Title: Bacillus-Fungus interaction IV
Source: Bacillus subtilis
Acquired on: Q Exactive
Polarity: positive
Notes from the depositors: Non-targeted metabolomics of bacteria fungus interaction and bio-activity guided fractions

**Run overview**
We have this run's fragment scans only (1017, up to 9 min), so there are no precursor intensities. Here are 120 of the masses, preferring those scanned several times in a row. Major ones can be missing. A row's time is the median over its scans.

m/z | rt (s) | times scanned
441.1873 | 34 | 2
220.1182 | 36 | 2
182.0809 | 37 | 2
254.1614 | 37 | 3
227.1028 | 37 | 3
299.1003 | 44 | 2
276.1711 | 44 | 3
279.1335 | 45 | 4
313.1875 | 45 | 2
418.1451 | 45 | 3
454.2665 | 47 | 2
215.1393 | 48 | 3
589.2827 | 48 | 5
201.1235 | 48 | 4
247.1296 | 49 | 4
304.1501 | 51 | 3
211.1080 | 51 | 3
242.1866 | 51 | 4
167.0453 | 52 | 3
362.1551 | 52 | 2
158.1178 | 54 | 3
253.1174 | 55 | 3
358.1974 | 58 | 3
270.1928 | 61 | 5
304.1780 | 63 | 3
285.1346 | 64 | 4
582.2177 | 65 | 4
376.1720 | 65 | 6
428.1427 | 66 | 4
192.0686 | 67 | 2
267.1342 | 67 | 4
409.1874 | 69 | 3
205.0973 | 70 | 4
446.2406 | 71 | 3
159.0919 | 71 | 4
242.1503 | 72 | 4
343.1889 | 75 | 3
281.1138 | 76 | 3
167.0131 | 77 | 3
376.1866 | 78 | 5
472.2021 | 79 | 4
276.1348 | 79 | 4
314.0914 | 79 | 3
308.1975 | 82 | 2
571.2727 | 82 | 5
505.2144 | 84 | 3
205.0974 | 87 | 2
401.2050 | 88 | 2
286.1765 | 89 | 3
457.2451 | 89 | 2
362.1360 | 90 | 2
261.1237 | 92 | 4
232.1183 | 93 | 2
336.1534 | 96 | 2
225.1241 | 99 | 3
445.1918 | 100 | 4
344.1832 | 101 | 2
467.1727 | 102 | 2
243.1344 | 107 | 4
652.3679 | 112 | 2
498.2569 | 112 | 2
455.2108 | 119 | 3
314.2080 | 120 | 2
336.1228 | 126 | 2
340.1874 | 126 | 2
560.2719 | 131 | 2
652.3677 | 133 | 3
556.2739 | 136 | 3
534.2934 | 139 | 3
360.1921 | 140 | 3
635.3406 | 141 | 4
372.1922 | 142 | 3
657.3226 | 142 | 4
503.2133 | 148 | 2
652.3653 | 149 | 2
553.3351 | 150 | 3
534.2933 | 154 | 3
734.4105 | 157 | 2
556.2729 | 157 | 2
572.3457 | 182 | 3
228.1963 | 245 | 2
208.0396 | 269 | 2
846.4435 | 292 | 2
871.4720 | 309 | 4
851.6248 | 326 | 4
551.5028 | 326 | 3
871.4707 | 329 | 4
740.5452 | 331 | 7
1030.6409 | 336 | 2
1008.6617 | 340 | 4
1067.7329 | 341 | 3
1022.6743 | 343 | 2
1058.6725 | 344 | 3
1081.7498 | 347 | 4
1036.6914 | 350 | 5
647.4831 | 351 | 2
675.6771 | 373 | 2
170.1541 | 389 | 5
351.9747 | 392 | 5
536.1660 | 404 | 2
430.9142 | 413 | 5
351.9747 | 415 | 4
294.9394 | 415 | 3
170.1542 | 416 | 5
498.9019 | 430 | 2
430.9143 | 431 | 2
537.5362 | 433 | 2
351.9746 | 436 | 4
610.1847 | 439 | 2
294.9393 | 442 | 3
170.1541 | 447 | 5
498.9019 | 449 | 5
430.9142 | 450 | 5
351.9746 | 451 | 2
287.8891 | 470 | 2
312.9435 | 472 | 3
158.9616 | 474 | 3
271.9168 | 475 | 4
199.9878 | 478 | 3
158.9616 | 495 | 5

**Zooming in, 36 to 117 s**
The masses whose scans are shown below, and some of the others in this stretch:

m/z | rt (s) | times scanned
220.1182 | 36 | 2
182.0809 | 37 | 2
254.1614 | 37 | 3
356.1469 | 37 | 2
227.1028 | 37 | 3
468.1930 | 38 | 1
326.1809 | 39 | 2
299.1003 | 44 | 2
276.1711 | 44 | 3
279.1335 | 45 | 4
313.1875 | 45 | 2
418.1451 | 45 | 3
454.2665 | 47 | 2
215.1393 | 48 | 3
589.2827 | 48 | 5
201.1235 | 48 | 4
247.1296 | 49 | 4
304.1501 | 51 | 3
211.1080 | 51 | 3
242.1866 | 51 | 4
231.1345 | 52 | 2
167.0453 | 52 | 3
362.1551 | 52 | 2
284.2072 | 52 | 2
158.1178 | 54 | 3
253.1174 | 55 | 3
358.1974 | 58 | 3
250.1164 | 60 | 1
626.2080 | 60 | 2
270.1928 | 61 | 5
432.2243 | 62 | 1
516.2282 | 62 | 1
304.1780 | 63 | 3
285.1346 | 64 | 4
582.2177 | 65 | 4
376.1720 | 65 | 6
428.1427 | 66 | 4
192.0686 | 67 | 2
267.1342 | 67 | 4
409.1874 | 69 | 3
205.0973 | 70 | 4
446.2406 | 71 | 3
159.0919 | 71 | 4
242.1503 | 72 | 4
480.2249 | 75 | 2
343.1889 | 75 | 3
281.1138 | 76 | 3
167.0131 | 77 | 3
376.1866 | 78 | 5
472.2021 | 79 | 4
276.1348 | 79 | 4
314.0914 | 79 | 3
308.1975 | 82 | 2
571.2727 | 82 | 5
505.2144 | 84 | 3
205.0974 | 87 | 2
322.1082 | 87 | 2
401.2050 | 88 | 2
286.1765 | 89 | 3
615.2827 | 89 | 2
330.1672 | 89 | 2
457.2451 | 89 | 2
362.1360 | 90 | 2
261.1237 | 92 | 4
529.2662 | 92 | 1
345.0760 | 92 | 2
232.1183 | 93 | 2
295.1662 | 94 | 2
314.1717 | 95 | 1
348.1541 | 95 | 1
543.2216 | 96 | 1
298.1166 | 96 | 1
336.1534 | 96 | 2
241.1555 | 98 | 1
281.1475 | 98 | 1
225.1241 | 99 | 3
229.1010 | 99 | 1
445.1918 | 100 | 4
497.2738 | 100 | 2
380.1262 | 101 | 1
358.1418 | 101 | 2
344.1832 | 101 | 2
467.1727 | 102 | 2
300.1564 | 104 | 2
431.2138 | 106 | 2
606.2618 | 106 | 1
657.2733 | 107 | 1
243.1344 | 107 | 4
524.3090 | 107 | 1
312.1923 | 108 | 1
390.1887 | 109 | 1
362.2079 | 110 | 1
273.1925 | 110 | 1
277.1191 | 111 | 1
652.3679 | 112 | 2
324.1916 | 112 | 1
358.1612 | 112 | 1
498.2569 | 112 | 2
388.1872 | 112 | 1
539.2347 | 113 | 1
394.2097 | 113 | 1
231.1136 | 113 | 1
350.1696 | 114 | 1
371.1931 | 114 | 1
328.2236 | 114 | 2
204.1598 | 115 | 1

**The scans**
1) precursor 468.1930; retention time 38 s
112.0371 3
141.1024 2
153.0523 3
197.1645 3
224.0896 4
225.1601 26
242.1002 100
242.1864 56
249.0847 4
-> Tentative formulas, best first: C23H31N3NaO4S+, score 0.21.

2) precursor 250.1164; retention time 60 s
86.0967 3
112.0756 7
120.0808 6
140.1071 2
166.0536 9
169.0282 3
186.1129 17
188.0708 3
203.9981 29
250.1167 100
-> Composition C10H17N3NaO3+; not identified further. This ion alone may not settle the call.

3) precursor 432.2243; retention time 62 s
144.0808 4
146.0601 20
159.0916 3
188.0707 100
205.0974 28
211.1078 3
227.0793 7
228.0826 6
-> [M+H]+ of C21H29N5O5; a weak lead is CC(C)CC(NC(=O)C(N)CC(N)=O)C(=O)NC(Cc1c[nH]c2ccccc12)C(=O)O or something close to it. Confidence 0.52. Likely class: Polypeptides.
Possible structures for C21H29N5O5 [M+H]+ (probability): CC(C)CC(NC(=O)C(N)CC(N)=O)C(=O)NC(Cc1c[nH]c2ccccc12)C(=O)O, p=23% | CCC(C)C(NC(=O)C(N)CC(N)=O)C(=O)NC(Cc1c[nH]c2ccccc12)C(=O)O, p=7% | not listed, p=70%
Annotated peaks: 205.0974: C11H13N2O2+ | 188.0707: C11H10NO2+ | 146.0601: C9H8NO+

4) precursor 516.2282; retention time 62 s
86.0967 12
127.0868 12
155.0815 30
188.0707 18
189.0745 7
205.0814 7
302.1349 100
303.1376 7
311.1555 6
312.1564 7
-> Small ions: 155.0815 C7H11N2O2+, 127.0868 C6H11N2O+, 86.0967 C5H12N+.

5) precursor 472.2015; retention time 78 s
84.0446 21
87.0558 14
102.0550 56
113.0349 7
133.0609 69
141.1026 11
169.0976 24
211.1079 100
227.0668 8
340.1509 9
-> Small ions: 169.0976 C8H13N2O2+, 141.1026 C7H13N2O+, 113.0349 C4H5N2O2+, 102.0550 C4H8NO2+, 87.0558 C3H7N2O+, 84.0446 C4H6NO+.

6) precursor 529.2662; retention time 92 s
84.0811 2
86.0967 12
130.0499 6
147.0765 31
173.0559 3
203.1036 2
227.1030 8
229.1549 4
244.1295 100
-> Small ions: 147.0765 C5H11N2O3+, 130.0499 C5H8NO3+, 86.0967 C5H12N+. Tentative formulas, best first: C27H37N4O7+, score 0.22.

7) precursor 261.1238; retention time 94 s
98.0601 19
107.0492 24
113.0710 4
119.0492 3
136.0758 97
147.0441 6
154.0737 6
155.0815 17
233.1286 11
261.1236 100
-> Putatively cyclo(tyrosyl-prolyl) (C14H16N2O3, [M+H]+): O=C1C(Cc2ccc(O)cc2)N=C(O)C2CCCN12.
Annotated peaks: 261.1236: C14H17N2O3+ precursor | 233.1286: C13H17N2O2+ (loss of CO) | 155.0815: C7H11N2O2+ (piece *C1N=C(O)C2CCCN2C1=O) | 147.0441: C9H7O2+ | 136.0758: C8H10NO+ tyrosine immonium | 119.0492: C8H7O+ | 113.0710: C5H9N2O+ | 107.0492: C7H7O+ hydroxybenzyl | 98.0601: C5H8NO+

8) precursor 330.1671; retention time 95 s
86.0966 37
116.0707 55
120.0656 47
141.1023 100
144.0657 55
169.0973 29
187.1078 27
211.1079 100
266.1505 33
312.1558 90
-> C14H24N3O6+; most likely C14H23N3O6 as [M+H]+. No structure assigned. Confidence 0.97.
Possible structures for C14H23N3O6 [M+H]+ (probability): CC(C)CC1NC(=O)C(CC(=O)NC(C(=O)O)C(C)O)NC1=O (in silico), p=13% | not listed, p=87%
Annotated peaks: 312.1558: C14H22N3O5+ (loss of H2O) | 266.1505: C13H20N3O3+ (loss of CH2O2 + H2O) | 211.1079: C10H15N2O3+ | 187.1078: C8H15N2O3+ | 169.0973: C8H13N2O2+ | 144.0657: C6H10NO3+ | 141.1023: C7H13N2O+ | 120.0656: C4H10NO3+ | 116.0707: C5H10NO2+ | 86.0966: C5H12N+

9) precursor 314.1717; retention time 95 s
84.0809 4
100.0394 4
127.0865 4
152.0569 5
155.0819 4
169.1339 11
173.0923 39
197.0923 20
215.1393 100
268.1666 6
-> C14H24N3O5+; most likely C14H23N3O5 as [M+H]+. No structure assigned. Confidence 0.94.
Possible structures for C14H23N3O5 [M+H]+ (probability): CC(=O)NCC(=O)N1CCCC1C(=O)NC(C(=O)O)C(C)C (in silico), p=15% | not listed, p=85%
Annotated peaks: 268.1666: C13H22N3O3+ (loss of CH2O2) | 215.1393: C10H19N2O3+ (loss of C4H5NO2) | 197.0923: C9H13N2O3+ | 173.0923: C7H13N2O3+ | 169.1339: C9H17N2O+ | 127.0865: C6H11N2O+ | 84.0809: C5H10N+

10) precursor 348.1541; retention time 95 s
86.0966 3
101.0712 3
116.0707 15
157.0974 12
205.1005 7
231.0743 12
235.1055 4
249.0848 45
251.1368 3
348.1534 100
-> C15H23N3NaO5+; most likely C15H23N3O5 as [M+Na]+. No structure assigned. Confidence 0.96.
Possible structures for C15H23N3O5 [M+Na]+ (probability): CC(C)C(NC(=O)C1CCCN1C(=O)C1CCC(=O)N1)C(=O)O (in silico), p=12% | not listed, p=88%
Annotated peaks: 348.1534: C15H23N3NaO5+ precursor | 251.1368: C11H20N2NaO3+ (loss of C4H3NO2) | 249.0848: C10H14N2NaO4+ (loss of C5H9NO) | 235.1055: C10H16N2NaO3+ | 231.0743: C10H12N2NaO3+ | 157.0974: C7H13N2O2+ | 116.0707: C5H10NO2+ | 101.0712: C4H9N2O+ | 86.0966: C5H12N+

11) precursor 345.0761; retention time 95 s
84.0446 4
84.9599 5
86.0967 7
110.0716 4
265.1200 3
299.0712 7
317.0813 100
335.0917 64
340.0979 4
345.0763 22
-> Neutral losses: CO to 317.0813. Small ions: 86.0967 C5H12N+.

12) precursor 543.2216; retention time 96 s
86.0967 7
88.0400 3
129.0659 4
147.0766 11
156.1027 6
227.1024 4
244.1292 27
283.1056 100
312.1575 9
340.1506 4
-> Elutes with scan 7, and the two masses fit one molecule, C14H16N2O3, as [M+H]+ there and [2M+Na]+ here. The ion is then C28H32N4NaO6+.
Annotated peaks: 340.1506: C15H22N3O6+ | 312.1575: C17H23NNaO3+ | 283.1056: C14H16N2NaO3+ | 244.1292: C10H18N3O4+ | 156.1027: C8H14NO2+ | 147.0766: C5H11N2O3+ | 86.0967: C5H12N+

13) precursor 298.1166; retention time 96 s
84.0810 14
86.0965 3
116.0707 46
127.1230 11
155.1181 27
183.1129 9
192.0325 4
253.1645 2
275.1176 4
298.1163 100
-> Composition C14H17N3NaO3+; not identified further. This ion alone may not settle the call. Confidence 0.97.
Annotated peaks: 298.1163: C14H17N3NaO3+ precursor | 183.1129: C9H15N2O2+ | 155.1181: C8H15N2O+ | 116.0707: C5H10NO2+ | 86.0965: C5H12N+ | 84.0810: C5H10N+

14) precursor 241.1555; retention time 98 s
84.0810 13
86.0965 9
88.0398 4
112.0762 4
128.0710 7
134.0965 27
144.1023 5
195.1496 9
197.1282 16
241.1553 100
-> Composition C12H21N2O3+; not identified further. Confidence 0.98.
Possible structures for C12H20N2O3 [M+H]+ (probability): CCC(C)C(NC(=O)C1CCC=CN1)C(=O)O (in silico), p=10% | not listed, p=90%
Annotated peaks: 241.1553: C12H21N2O3+ precursor | 197.1282: C10H17N2O2+ (loss of C2H4O) | 195.1496: C11H19N2O+ (loss of CH2O2) | 144.1023: C7H14NO2+ (loss of C5H7NO) | 134.0965: C9H12N+ | 128.0710: C6H10NO2+ | 112.0762: C6H10NO+ | 88.0398: C3H6NO2+ | 86.0965: C5H12N+ | 84.0810: C5H10N+

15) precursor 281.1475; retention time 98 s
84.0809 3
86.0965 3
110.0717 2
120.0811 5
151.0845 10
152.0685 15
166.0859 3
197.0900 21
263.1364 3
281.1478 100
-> Composition C12H22N2NaO4+; not identified further. Confidence 1.00.
Annotated peaks: 281.1478: C12H22N2NaO4+ precursor | 263.1364: C12H20N2NaO3+ (loss of H2O) | 197.0900: C7H14N2NaO3+ (loss of C5H8O) | 166.0859: C9H12NO2+ | 152.0685: C6H11NNaO2+ | 151.0845: C6H12N2NaO+ | 120.0811: C8H10N+ | 86.0965: C5H12N+ | 84.0809: C5H10N+

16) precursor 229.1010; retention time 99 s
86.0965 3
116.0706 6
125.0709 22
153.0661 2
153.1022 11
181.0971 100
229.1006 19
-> Composition C10H17N2O2S+; not identified further. Confidence 1.00.
Annotated peaks: 229.1006: C10H17N2O2S+ precursor | 181.0971: C9H13N2O2+ (loss of CH4S) | 153.1022: C8H13N2O+ (loss of C2H4OS) | 125.0709: C6H9N2O+ | 116.0706: C5H10NO2+

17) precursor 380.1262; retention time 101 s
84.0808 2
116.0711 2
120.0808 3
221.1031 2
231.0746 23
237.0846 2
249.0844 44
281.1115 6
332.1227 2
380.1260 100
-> C15H23N3NaO5S+; most likely C15H23N3O5S as [M+Na]+. No structure assigned. Confidence 0.96.
Possible structures for C15H23N3O5S [M+Na]+ (probability): CSCCC(NC(=O)C1CCCN1C(=O)C1CCC(=O)N1)C(=O)O (in silico), p=16% | Mullinamide B, CSCCC1NC(=O)C2CCCN2C(=O)C(CCC(=O)O)NC1=O, p=6% | not listed, p=78%
Annotated peaks: 380.1260: C15H23N3NaO5S+ precursor | 332.1227: C14H19N3NaO5+ (loss of CH4S) | 281.1115: C11H18N2NaO5+ (loss of C4H5NS) | 249.0844: C10H14N2NaO4+ | 237.0846: C9H14N2NaO4+ | 231.0746: C10H12N2NaO3+ | 120.0808: C8H10N+ | 116.0711: C5H10NO2+ | 84.0808: C5H10N+

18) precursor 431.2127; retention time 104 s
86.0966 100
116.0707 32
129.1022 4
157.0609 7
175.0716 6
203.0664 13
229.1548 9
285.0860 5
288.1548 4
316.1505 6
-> C18H31N4O8+; most likely C18H30N4O8 as [M+H]+. No structure assigned. Confidence 0.99.
Possible structures for C18H30N4O8 [M+H]+ (probability): CC(C)CC(NC(=O)C(CC(=O)O)NC(=O)C(N)CO)C(=O)N1CCCC1C(=O)O (in silico), p=5% | CC(C)CC(NC(=O)C(CO)NC(=O)C(N)CC(=O)O)C(=O)N1CCCC1C(=O)O (in silico), p=4% | CCC(C)C(NC(=O)C(CO)NC(=O)C(N)CC(=O)O)C(=O)N1CCCC1C(=O)O (in silico), p=4% | CCC(C)C(NC(=O)C(CC(=O)O)NC(=O)C(N)CO)C(=O)N1CCCC1C(=O)O (in silico), p=3% | not listed, p=84%
Annotated peaks: 316.1505: C13H22N3O6+ | 229.1548: C11H21N2O3+ | 203.0664: C7H11N2O5+ | 175.0716: C6H11N2O4+ | 157.0609: C6H9N2O3+ | 129.1022: C6H13N2O+ | 116.0707: C5H10NO2+ | 86.0966: C5H12N+

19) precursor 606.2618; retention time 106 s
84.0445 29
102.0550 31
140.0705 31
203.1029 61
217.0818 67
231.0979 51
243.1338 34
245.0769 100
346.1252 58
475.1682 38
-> C24H40N5O13+; most likely C24H39N5O13 as [M+H]+. No structure assigned. Confidence 0.91.
Annotated peaks: 475.1682: C18H27N4O11+ | 346.1252: C13H20N3O8+ | 245.0769: C9H13N2O6+ | 243.1338: C11H19N2O4+ | 231.0979: C9H15N2O5+ | 217.0818: C8H13N2O5+ | 203.1029: C8H15N2O4+ | 140.0705: C7H10NO2+ | 102.0550: C4H8NO2+ | 84.0445: C4H6NO+

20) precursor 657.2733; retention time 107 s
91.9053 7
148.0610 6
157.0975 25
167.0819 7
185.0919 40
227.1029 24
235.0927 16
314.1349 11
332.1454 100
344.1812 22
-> Composition C27H41N6O13+; not identified further. Confidence 0.96.
Annotated peaks: 344.1812: C15H26N3O6+ | 332.1454: C13H22N3O7+ | 314.1349: C13H20N3O6+ | 235.0927: C8H15N2O6+ | 227.1029: C10H15N2O4+ | 185.0919: C8H13N2O3+ | 167.0819: C8H11N2O2+ | 157.0975: C7H13N2O2+

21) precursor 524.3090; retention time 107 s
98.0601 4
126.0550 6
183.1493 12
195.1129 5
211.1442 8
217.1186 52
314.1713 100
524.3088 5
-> C25H42N5O7+; most likely C25H41N5O7 as [M+H]+. No structure assigned. Confidence 1.00.
Possible structures for C25H41N5O7 [M+H]+ (probability): CCC(C)C(NC(=O)C1CCCN1)C(=O)N1CCCC1C(=O)N1CCCC1C(=O)NC(C(=O)O)C(C)O (in silico), p=16% | CC(C)CC(NC(=O)C1CCCN1)C(=O)N1CCCC1C(=O)N1CCCC1C(=O)NC(C(=O)O)C(C)O (in silico), p=8% | not listed, p=76%
Annotated peaks: 524.3088: C25H42N5O7+ precursor | 314.1713: C14H24N3O5+ | 217.1186: C9H17N2O4+ | 211.1442: C11H19N2O2+ | 195.1129: C10H15N2O2+ | 183.1493: C10H19N2O+ | 126.0550: C6H8NO2+

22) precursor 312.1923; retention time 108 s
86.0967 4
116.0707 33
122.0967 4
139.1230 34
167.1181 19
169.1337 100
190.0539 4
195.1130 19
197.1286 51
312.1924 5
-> Ion formula probably C15H26N3O4+. Confidence 0.51.
Annotated peaks: 312.1924: C15H26N3O4+ precursor | 197.1286: C10H17N2O2+ | 195.1130: C10H15N2O2+ | 169.1337: C9H17N2O+ | 167.1181: C9H15N2O+ | 139.1230: C8H15N2+ | 116.0707: C5H10NO2+

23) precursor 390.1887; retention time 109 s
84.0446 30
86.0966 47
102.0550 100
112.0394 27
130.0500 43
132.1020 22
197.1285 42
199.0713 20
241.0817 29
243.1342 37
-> C16H28N3O8+; most likely C16H27N3O8 as [M+H]+. No structure assigned. Confidence 0.97.
Annotated peaks: 243.1342: C11H19N2O4+ | 241.0817: C10H13N2O5+ | 199.0713: C8H11N2O4+ | 197.1285: C10H17N2O2+ | 132.1020: C6H14NO2+ | 130.0500: C5H8NO3+ | 112.0394: C5H6NO2+ | 102.0550: C4H8NO2+ | 86.0966: C5H12N+ | 84.0446: C4H6NO+

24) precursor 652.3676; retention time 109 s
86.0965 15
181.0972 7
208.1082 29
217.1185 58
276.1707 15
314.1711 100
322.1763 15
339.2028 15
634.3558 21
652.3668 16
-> C30H50N7O9+; most likely C30H49N7O9 as [M+H]+. No structure assigned. Confidence 0.98. Likely class: Polypeptides.
Possible structures for C30H49N7O9 [M+H]+ (probability): CC(C)CC(NC(=O)C1CCCN1C(=O)C(N)CCC(N)=O)C(=O)N1CCCC1C(=O)N1CCCC1C(=O)NC(C(=O)O)C(C)O (in silico), p=16% | not listed, p=84%
Annotated peaks: 652.3668: C30H50N7O9+ precursor | 634.3558: C30H48N7O8+ (loss of H2O) | 322.1763: C16H24N3O4+ | 314.1711: C14H24N3O5+ | 276.1707: C15H22N3O2+ | 217.1185: C9H17N2O4+ | 208.1082: C10H14N3O2+ | 181.0972: C9H13N2O2+ | 86.0965: C5H12N+

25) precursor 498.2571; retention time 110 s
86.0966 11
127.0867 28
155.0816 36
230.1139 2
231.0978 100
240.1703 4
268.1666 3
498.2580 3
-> Composition C22H36N5O8+; not identified further. Confidence 0.97.
Annotated peaks: 498.2580: C22H36N5O8+ precursor | 231.0978: C9H15N2O5+ | 155.0816: C7H11N2O2+ | 127.0867: C6H11N2O+ | 86.0966: C5H12N+

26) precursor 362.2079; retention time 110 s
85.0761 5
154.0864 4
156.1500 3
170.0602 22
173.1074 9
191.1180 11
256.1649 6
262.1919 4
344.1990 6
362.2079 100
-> Ion formula probably C19H28N3O4+. Confidence 0.62.
Annotated peaks: 362.2079: C19H28N3O4+ precursor | 262.1919: C15H24N3O+ | 256.1649: C12H22N3O3+ | 191.1180: C11H15N2O+ | 173.1074: C11H13N2+ | 170.0602: C11H8NO+ | 156.1500: C8H18N3+ | 154.0864: C8H12NO2+ | 85.0761: C4H9N2+

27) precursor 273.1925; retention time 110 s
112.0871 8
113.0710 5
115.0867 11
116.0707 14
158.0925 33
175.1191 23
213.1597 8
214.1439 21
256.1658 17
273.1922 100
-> [M+H]+, C12H24N4O3, CCCCCC(=O)NC(CCCNC(=N)N)C(=O)O, Arg-C6:0 [level 2].
Annotated peaks: 273.1922: C12H25N4O3+ precursor | 256.1658: C12H22N3O3+ (loss of NH3) | 214.1439: C11H20NO3+ (piece *CCCC(NC(=O)CCCCC)C(=O)O) | 213.1597: C11H21N2O2+ (loss of CH4N2O) | 175.1191: C6H15N4O2+ (piece *NC(CCCNC(=N)N)C(=O)O) | 158.0925: C6H12N3O2+ (piece *C(CCCNC(=N)N)C(=O)O) | 116.0707: C5H10NO2+ | 115.0867: C5H11N2O+ | 113.0710: C5H9N2O+ | 112.0871: C5H10N3+

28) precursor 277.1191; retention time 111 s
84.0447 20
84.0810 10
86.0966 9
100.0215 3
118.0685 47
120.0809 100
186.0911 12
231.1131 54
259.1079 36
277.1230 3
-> [M+H]+ of C14H16N2O4; a weak lead is 3-(5-benzyl-3,6-dioxopiperazin-2-yl)propanoic acid, O=C(O)CCC1NC(=O)C(Cc2ccccc2)NC1=O or something close to it. Confidence 0.65.
Annotated peaks: 259.1079: C14H15N2O3+ (loss of H2O) | 231.1131: C13H15N2O2+ (loss of CH2O2) | 186.0911: C12H12NO+ (loss of C2H5NO3) | 120.0809: C8H10N+ | 86.0966: C5H12N+ | 84.0810: C5H10N+ | 84.0447: C4H6NO+

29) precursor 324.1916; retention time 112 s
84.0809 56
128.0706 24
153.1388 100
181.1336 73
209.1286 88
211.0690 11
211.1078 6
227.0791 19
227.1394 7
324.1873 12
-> C16H26N3O4+; most likely C16H25N3O4 as [M+H]+. No structure assigned. Confidence 0.94.
Annotated peaks: 227.1394: C11H19N2O3+ (loss of C5H7NO) | 211.1078: C10H15N2O3+ | 209.1286: C11H17N2O2+ | 181.1336: C10H17N2O+ | 153.1388: C9H17N2+ | 128.0706: C6H10NO2+ | 84.0809: C5H10N+

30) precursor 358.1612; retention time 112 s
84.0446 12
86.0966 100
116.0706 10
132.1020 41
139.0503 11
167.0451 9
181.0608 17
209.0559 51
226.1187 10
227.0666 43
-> C15H24N3O7+; most likely C15H23N3O7 as [M+H]+. No structure assigned. Confidence 0.75.
Annotated peaks: 227.0666: C9H11N2O5+ | 226.1187: C10H16N3O3+ | 209.0559: C9H9N2O4+ | 181.0608: C8H9N2O3+ | 167.0451: C7H7N2O3+ | 139.0503: C6H7N2O2+ | 132.1020: C6H14NO2+ | 116.0706: C5H10NO2+ | 86.0966: C5H12N+ | 84.0446: C4H6NO+

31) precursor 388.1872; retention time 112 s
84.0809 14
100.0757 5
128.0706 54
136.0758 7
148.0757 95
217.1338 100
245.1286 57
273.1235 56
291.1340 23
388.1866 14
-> Ion formula probably C20H26N3O5+. Confidence 0.79.
Annotated peaks: 388.1866: C20H26N3O5+ precursor | 291.1340: C15H19N2O4+ (loss of C5H7NO) | 273.1235: C15H17N2O3+ | 245.1286: C14H17N2O2+ | 217.1338: C13H17N2O+ | 148.0757: C9H10NO+ | 136.0758: C8H10NO+ | 128.0706: C6H10NO2+ | 100.0757: C5H10NO+ | 84.0809: C5H10N+

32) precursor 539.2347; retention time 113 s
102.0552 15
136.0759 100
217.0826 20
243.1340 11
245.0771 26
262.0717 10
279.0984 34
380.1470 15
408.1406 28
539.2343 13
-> C24H35N4O10+; most likely C24H34N4O10 as [M+H]+. No structure assigned. Confidence 1.00.
Annotated peaks: 539.2343: C24H35N4O10+ precursor | 408.1406: C18H22N3O8+ | 279.0984: C13H15N2O5+ | 262.0717: C13H12NO5+ | 245.0771: C9H13N2O6+ | 243.1340: C11H19N2O4+ | 217.0826: C8H13N2O5+ | 136.0759: C8H10NO+ | 102.0552: C4H8NO2+

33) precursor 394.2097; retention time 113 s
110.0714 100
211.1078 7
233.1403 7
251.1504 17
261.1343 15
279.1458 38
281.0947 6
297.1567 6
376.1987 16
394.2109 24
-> C18H28N5O5+; most likely C18H27N5O5 as [M+H]+. No structure assigned. Confidence 0.99.
Possible structures for C18H27N5O5 [M+H]+ (probability): CC(C)CC(NC=O)C(=O)NC(Cc1cnc[nH]1)C(=O)N1CCCC1C(=O)O (in silico), p=9% | CCC(C)C(NC=O)C(=O)NC(Cc1cnc[nH]1)C(=O)N1CCCC1C(=O)O (in silico), p=7% | not listed, p=84%
Annotated peaks: 394.2109: C18H28N5O5+ precursor | 376.1987: C18H26N5O4+ (loss of H2O) | 297.1567: C13H21N4O4+ (loss of C5H7NO) | 279.1458: C13H19N4O3+ | 261.1343: C13H17N4O2+ | 251.1504: C12H19N4O2+ | 233.1403: C12H17N4O+ | 211.1078: C10H15N2O3+ | 110.0714: C5H8N3+

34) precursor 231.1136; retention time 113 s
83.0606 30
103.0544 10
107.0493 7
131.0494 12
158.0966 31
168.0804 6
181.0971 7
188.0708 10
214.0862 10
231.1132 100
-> Composition C13H15N2O2+; not identified further. Confidence 0.99.
Annotated peaks: 231.1132: C13H15N2O2+ precursor | 214.0862: C13H12NO2+ (loss of NH3) | 188.0708: C11H10NO2+ (loss of C2H5N) | 181.0971: C9H13N2O2+ (loss of C4H2) | 168.0804: C12H10N+ (loss of CH5NO2) | 158.0966: C11H12N+ (loss of C2H3NO2) | 131.0494: C9H7O+ | 107.0493: C7H7O+ | 103.0544: C8H7+ | 83.0606: C4H7N2+

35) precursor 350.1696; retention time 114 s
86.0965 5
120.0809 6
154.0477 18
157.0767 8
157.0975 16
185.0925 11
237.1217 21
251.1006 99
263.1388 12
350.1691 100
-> Ion formula probably C15H25N3NaO5+. This ion alone may not settle the call. Confidence 0.81.
Annotated peaks: 350.1691: C15H25N3NaO5+ precursor | 263.1388: C14H19N2O3+ | 251.1006: C10H16N2NaO4+ (loss of C5H9NO) | 237.1217: C10H18N2NaO3+ | 185.0925: C8H13N2O3+ | 157.0975: C7H13N2O2+ | 157.0767: C10H9N2+ | 154.0477: C5H9NNaO3+ | 120.0809: C8H10N+ | 86.0965: C5H12N+

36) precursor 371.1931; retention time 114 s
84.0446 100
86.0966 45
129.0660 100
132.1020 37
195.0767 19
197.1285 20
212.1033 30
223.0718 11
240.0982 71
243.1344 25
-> C16H27N4O6+; most likely C16H26N4O6 as [M+H]+. No structure assigned. Confidence 0.82.
Possible structures for C16H26N4O6 [M+H]+ (probability): CC(C)CC(NC(=O)C(CCC(N)=O)NC(=O)C1CCC(=O)N1)C(=O)O (in silico), p=9% | CCC(C)C(NC(=O)C(CCC(N)=O)NC(=O)C1CCC(=O)N1)C(=O)O (in silico), p=3% | not listed, p=88%
Annotated peaks: 243.1344: C11H19N2O4+ | 240.0982: C10H14N3O4+ | 223.0718: C10H11N2O4+ | 212.1033: C9H14N3O3+ | 197.1285: C10H17N2O2+ | 195.0767: C9H11N2O3+ | 132.1020: C6H14NO2+ | 129.0660: C5H9N2O2+ | 86.0966: C5H12N+ | 84.0446: C4H6NO+

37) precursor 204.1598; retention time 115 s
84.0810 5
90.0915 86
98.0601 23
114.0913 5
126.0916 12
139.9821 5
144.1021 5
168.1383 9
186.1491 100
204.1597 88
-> C10H22NO3+; most likely C10H21NO3 as [M+H]+. No structure assigned. Confidence 0.99.
Possible structures for C10H21NO3 [M+H]+ (probability): 6-hydroxy-N-(4-hydroxybutyl)hexanamide, O=C(CCCCCO)NCCCCO, p=6% | CCCC(O)CC(=O)NCCCCO (in silico), p=5% | not listed, p=89%
Annotated peaks: 204.1597: C10H22NO3+ precursor | 186.1491: C10H20NO2+ (loss of H2O) | 168.1383: C10H18NO+ (loss of 2 H2O) | 144.1021: C7H14NO2+ (loss of C3H8O) | 126.0916: C7H12NO+ | 114.0913: C6H12NO+ (loss of C4H10O2) | 98.0601: C5H8NO+ | 90.0915: C4H12NO+ | 84.0810: C5H10N+

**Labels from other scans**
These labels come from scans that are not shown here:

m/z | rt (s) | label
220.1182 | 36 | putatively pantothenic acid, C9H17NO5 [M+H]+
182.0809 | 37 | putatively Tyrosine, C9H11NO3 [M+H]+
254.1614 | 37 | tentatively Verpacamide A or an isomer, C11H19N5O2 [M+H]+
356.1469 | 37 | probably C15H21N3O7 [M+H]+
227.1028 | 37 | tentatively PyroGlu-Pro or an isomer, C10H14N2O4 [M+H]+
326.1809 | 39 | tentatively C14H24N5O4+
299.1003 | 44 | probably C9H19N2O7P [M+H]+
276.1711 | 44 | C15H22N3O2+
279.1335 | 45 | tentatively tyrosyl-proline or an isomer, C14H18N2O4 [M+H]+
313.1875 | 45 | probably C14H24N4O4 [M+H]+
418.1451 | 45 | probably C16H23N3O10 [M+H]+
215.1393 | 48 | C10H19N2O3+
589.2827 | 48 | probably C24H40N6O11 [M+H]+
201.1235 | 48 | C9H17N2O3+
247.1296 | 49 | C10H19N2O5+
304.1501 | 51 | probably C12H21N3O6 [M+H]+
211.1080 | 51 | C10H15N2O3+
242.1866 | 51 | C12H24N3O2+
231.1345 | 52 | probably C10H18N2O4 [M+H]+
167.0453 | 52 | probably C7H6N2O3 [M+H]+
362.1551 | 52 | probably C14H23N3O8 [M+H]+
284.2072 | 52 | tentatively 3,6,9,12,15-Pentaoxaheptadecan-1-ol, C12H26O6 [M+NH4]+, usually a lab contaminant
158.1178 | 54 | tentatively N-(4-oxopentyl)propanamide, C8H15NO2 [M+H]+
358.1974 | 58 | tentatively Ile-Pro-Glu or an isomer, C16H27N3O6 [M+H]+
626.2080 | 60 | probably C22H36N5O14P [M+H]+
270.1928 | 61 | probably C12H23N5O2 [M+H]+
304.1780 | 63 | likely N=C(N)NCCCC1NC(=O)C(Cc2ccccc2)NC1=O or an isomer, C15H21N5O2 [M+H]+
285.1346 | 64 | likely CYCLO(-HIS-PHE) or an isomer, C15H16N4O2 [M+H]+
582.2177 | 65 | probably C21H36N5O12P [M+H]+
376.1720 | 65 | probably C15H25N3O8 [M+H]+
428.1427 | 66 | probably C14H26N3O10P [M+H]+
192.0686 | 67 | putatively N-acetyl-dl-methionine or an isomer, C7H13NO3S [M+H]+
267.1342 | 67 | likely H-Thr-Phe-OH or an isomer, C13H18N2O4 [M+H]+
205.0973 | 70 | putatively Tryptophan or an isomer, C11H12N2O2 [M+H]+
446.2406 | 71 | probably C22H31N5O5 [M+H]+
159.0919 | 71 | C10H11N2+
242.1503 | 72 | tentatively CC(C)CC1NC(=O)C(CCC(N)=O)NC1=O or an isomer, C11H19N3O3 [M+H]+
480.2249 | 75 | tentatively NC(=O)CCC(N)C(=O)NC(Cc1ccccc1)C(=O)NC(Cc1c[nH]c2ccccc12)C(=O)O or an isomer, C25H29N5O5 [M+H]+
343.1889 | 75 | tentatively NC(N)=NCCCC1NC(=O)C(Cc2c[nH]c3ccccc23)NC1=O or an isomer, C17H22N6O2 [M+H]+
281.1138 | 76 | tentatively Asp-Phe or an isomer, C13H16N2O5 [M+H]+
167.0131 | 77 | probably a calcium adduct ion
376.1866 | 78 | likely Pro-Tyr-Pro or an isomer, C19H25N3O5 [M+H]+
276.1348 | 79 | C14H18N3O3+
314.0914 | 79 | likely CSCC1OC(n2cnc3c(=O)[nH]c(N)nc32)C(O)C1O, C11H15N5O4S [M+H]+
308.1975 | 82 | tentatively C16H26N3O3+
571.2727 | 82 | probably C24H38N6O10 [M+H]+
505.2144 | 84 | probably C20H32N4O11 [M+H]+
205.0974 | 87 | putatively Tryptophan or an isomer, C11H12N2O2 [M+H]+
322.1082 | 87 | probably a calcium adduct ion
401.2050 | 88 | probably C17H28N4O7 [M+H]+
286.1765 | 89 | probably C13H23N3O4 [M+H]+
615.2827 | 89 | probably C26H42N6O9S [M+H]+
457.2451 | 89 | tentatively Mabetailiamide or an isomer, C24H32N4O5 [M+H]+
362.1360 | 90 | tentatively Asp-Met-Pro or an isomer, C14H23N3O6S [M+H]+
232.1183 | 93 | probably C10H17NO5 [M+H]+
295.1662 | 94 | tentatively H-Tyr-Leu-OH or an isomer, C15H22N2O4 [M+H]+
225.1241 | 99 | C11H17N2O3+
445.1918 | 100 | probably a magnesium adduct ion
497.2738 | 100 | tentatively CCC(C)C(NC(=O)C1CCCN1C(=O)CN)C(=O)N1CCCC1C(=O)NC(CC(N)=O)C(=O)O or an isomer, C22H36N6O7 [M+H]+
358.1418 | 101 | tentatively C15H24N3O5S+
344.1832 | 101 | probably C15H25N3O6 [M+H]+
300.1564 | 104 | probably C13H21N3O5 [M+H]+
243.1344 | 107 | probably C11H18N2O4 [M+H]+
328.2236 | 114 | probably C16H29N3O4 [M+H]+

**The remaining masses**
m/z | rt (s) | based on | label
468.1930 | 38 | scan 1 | not assigned
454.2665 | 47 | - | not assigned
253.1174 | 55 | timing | probably [M+Na]+ of the molecule that gives 231.1345 (C10H18N2O4)
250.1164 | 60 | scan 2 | probably C10H17N3NaO3+
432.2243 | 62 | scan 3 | tentatively CC(C)CC(NC(=O)C(N)CC(N)=O)C(=O)NC(Cc1c[nH]c2ccccc12)C(=O)O or an isomer, C21H29N5O5 [M+H]+
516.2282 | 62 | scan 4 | not assigned
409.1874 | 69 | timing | probably [2M+H]+ of the molecule that gives 205.0973 (putatively Tryptophan or an isomer)
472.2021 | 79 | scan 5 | not assigned
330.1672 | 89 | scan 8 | probably C14H23N3O6 [M+H]+
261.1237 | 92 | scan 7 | putatively cyclo(tyrosyl-prolyl), C14H16N2O3 [M+H]+
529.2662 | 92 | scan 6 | not assigned
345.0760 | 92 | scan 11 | not assigned
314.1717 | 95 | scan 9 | probably C14H23N3O5 [M+H]+
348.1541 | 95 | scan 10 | probably C15H23N3O5 [M+Na]+
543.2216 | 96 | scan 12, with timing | probably [2M+Na]+ of the molecule that gives 261.1237 (putatively cyclo(tyrosyl-prolyl))
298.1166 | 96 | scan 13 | probably C14H17N3NaO3+
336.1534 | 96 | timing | probably [M+Na]+ of the molecule that gives 314.1717 (C14H23N3O5)
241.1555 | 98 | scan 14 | C12H21N2O3+
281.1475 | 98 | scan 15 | C12H22N2NaO4+
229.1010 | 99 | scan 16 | C10H17N2O2S+
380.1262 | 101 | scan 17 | probably C15H23N3O5S [M+Na]+
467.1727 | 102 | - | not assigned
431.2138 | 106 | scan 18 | probably C18H30N4O8 [M+H]+
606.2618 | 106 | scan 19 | probably C24H39N5O13 [M+H]+
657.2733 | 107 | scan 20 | C27H41N6O13+
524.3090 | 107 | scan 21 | probably C25H41N5O7 [M+H]+
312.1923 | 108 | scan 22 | tentatively C15H26N3O4+
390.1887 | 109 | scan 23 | probably C16H27N3O8 [M+H]+
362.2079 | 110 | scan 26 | tentatively C19H28N3O4+
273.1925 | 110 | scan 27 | putatively Arg-C6:0, C12H24N4O3 [M+H]+
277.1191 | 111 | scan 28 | tentatively 3-(5-benzyl-3,6-dioxopiperazin-2-yl)propanoic acid or an isomer, C14H16N2O4 [M+H]+
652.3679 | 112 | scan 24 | probably C30H49N7O9 [M+H]+
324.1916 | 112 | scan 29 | probably C16H25N3O4 [M+H]+
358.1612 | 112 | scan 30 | probably C15H23N3O7 [M+H]+
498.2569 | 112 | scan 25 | C22H36N5O8+
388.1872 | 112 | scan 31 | tentatively C20H26N3O5+
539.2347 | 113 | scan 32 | probably C24H34N4O10 [M+H]+
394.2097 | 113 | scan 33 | probably C18H27N5O5 [M+H]+
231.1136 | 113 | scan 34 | C13H15N2O2+
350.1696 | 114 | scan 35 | tentatively C15H25N3NaO5+
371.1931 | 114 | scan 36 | probably C16H26N4O6 [M+H]+
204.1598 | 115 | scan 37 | probably C10H21NO3 [M+H]+

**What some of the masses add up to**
- At 52 s, 2 masses probably come from one molecule, C10H18N2O4: 231.1345 [M+H]+ and 253.1174 [M+Na]+.
- At 70 s, 2 masses probably come from one molecule, putatively Tryptophan or an isomer (C11H12N2O2): 205.0973 [M+H]+ and 409.1874 [2M+H]+.
- At 92 s, 2 masses probably come from one molecule, putatively cyclo(tyrosyl-prolyl) (C14H16N2O3): 261.1237 [M+H]+ and 543.2216 [2M+Na]+.
- At 95 s, 2 masses probably come from one molecule, C14H23N3O5: 314.1717 [M+H]+ and 336.1534 [M+Na]+.